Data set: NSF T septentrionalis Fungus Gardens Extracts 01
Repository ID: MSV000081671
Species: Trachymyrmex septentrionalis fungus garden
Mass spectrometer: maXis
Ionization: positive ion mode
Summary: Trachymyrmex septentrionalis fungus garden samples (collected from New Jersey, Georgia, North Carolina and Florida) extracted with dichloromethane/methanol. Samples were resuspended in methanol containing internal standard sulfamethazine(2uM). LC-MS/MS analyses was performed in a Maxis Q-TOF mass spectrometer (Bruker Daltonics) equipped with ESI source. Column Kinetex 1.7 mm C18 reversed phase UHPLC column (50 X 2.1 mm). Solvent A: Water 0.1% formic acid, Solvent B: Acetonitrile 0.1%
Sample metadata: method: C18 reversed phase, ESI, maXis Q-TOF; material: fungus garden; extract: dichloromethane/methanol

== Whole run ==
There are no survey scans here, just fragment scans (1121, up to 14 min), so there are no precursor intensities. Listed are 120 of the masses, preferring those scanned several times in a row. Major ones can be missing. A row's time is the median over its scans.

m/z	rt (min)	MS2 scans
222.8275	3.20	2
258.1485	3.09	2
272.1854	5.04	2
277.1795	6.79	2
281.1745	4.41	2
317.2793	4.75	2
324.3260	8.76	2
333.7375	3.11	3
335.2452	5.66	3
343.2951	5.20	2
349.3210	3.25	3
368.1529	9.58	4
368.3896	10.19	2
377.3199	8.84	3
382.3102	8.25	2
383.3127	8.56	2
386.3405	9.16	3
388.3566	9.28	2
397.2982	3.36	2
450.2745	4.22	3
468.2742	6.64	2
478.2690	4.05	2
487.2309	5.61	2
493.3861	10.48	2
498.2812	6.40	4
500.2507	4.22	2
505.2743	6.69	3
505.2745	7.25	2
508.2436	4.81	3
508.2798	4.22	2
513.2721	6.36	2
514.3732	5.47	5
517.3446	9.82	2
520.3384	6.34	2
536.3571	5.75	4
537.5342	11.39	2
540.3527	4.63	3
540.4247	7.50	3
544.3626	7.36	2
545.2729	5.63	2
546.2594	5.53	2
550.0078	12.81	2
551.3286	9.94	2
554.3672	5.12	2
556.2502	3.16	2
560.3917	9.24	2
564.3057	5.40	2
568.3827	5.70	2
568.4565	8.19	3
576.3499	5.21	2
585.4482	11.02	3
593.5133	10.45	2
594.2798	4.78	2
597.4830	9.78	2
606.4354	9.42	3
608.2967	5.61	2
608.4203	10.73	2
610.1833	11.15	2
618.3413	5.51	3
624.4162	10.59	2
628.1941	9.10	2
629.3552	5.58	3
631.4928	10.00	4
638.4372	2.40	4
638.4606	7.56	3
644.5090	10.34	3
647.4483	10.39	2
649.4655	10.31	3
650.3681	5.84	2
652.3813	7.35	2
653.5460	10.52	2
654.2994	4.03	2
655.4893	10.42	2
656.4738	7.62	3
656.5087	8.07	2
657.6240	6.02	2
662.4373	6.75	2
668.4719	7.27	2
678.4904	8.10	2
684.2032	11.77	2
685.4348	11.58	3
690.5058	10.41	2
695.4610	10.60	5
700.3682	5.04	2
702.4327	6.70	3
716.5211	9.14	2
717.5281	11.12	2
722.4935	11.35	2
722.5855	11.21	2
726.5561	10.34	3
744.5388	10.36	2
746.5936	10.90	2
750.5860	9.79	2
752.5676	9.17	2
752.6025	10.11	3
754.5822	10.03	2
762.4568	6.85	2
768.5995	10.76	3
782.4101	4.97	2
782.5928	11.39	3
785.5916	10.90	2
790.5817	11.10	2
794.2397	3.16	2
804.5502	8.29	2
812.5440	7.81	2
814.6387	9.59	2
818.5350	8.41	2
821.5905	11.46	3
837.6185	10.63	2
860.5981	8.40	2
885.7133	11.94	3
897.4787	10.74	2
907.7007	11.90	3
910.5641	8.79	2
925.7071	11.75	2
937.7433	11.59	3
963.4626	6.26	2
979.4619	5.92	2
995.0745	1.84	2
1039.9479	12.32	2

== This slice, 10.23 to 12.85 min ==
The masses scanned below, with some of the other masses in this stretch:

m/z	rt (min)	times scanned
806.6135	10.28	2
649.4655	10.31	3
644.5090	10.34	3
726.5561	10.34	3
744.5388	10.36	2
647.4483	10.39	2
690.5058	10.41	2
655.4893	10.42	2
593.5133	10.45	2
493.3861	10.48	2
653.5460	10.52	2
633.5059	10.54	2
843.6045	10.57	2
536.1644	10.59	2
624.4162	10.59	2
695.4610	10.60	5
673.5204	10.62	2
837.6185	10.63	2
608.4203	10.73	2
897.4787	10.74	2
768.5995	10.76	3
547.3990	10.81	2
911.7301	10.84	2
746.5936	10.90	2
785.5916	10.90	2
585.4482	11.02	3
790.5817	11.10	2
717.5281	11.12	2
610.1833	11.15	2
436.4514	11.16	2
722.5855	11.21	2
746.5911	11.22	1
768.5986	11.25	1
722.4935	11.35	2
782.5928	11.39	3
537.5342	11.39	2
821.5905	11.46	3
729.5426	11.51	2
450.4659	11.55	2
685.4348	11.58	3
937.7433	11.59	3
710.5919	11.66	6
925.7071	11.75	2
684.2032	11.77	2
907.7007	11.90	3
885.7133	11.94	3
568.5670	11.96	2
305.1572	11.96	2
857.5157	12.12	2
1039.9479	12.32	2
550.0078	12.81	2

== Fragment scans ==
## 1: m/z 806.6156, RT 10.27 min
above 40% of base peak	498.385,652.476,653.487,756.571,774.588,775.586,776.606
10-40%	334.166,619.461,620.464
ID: Neutral losses: CH2O to 776.606, CH4O to 774.588. Formula: undetermined. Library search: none.

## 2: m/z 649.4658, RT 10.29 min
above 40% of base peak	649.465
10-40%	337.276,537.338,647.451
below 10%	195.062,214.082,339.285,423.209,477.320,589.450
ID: Tentative composition C36H66NaO8+. This ion alone may not settle the call.

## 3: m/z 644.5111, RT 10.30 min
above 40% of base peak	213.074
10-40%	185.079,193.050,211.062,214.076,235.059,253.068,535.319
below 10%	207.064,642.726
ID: Tentative composition C36H70NO8+. This scan alone may not settle the call.

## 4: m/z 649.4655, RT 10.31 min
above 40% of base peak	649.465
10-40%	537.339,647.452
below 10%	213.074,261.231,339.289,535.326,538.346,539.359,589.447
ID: Tentative composition C36H66NaO8+. This ion alone may not settle the call.

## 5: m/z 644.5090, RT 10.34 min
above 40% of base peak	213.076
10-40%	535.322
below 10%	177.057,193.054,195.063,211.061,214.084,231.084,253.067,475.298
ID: Tentative composition C36H70NO8+. This scan alone may not settle the call.
Annotated peaks:
213.076 C10H13O5+

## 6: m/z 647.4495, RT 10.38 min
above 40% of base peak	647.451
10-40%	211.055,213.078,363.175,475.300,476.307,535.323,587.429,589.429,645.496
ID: Tentative composition C36H64NaO8+. This scan alone may not settle the call.

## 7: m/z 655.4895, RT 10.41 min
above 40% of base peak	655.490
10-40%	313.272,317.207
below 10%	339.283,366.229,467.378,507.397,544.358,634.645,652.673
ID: Tentative composition C39H68NaO6+. This ion alone may not settle the call.

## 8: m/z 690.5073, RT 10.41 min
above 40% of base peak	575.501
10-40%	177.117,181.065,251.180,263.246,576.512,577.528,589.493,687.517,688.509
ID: Tentative composition C37H73NO8P+.
Annotated peaks:
181.065 C13H9O+
251.180 C19H23+
576.512 C33H71NO4P+
589.493 C34H70O5P+

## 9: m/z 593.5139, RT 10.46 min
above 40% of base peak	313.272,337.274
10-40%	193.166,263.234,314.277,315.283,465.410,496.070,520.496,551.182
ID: Ion C37H69O5+, likely [M+H]+ of C37H68O5; structure open.

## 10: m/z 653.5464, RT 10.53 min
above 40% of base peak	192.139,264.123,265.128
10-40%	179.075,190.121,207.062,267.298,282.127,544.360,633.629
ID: Tentative composition C38H73N2O6+. This ion alone may not settle the call.

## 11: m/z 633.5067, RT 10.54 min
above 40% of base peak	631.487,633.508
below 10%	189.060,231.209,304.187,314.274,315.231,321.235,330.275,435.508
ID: Tentative composition C39H69O6+. This scan alone may not settle the call.

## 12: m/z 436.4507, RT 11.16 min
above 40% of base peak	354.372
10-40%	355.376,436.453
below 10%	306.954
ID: Ion formula C29H58NO+; adduct and structure open.
Annotated peaks:
354.372 C23H48NO+ loss of C6H10
436.453 C29H58NO+ (precursor)

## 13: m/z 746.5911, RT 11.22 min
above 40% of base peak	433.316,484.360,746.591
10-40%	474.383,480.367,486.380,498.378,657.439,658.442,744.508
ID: Tentative composition C45H80NO7+.

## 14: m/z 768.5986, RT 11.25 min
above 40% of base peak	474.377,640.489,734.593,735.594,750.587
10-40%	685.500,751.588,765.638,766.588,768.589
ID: Tentative composition C44H82NO9+.

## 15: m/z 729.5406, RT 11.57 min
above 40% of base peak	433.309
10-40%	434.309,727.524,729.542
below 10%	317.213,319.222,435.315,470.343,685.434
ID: Tentative composition C46H74NaO5+.

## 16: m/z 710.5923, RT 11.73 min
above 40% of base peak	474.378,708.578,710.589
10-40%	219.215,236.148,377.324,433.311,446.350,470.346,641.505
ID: Ion formula C42H80NO7+; adduct and structure open.

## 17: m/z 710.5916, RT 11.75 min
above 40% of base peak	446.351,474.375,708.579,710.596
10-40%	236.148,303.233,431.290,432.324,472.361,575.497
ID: Tentative composition C42H80NO7+.

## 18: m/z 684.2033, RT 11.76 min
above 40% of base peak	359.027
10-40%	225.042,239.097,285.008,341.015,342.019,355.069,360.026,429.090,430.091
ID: Reads as siloxane background ion.

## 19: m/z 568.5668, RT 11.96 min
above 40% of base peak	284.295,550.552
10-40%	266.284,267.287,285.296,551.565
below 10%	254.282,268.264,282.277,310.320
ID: Tentatively the lipid Cer 36:0;O2 (C36H73NO3, [M+H]+). This scan alone may not settle the call.
Annotated peaks:
266.284 C18H36N+
268.264 C17H34NO+
284.295 C18H38NO+

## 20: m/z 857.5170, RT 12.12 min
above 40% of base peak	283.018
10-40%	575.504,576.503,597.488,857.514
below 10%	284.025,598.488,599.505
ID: Ion C43H79NaO13P+, likely [M+Na]+ of C43H79O13P; structure open.
Annotated peaks:
283.018 C6H13NaO9P+
575.504 C37H67O4+
597.488 C39H65O4+
599.505 C39H67O4+
857.514 C43H79NaO13P+ (precursor)

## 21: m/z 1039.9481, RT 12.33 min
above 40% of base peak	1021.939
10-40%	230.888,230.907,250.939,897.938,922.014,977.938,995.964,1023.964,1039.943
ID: Tentatively the lipid SM 58:1;O2 (C63H127N2O6P, [M+H]+).

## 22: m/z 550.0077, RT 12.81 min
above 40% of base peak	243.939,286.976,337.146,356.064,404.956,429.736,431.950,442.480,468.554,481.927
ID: Reads as inorganic or metal-containing ion.

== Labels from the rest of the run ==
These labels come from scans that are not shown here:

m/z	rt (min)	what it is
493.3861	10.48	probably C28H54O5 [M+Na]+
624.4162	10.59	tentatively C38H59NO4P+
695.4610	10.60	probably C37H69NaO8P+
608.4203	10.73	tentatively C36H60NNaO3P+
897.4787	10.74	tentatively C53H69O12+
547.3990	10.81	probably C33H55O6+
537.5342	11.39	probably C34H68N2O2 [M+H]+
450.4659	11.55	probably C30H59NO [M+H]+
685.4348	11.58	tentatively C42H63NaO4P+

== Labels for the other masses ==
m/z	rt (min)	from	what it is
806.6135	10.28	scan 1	unknown
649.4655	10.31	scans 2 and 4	tentatively C36H66NaO8+
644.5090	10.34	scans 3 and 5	tentatively C36H70NO8+
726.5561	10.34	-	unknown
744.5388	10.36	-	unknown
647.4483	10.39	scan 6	tentatively C36H64NaO8+
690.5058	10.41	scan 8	tentatively C37H73NO8P+
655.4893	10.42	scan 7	tentatively C39H68NaO6+
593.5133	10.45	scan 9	probably C37H68O5 [M+H]+
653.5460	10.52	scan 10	tentatively C38H73N2O6+
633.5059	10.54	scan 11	tentatively C39H69O6+
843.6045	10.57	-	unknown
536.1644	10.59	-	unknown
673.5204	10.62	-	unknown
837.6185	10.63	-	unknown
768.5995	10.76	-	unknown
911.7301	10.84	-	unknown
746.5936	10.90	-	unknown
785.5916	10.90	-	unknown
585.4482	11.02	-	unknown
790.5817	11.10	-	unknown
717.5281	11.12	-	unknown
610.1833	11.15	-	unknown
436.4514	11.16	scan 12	C29H58NO+
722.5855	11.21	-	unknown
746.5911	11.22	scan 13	tentatively C45H80NO7+
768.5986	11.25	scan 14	tentatively C44H82NO9+
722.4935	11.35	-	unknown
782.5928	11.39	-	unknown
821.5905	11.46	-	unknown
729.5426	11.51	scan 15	tentatively C46H74NaO5+
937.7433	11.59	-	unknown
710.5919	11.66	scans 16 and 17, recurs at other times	probably C42H80NO7+ (perhaps background, or a peak's tail)
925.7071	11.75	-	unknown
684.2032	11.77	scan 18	probably a siloxane background ion
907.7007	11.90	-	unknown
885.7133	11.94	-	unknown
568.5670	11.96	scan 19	tentatively Cer 36:0;O2, C36H73NO3 [M+H]+
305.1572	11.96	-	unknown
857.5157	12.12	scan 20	probably C43H79O13P [M+Na]+
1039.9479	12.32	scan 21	tentatively SM 58:1;O2, C63H127N2O6P [M+H]+
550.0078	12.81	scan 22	probably an inorganic or metal-containing ion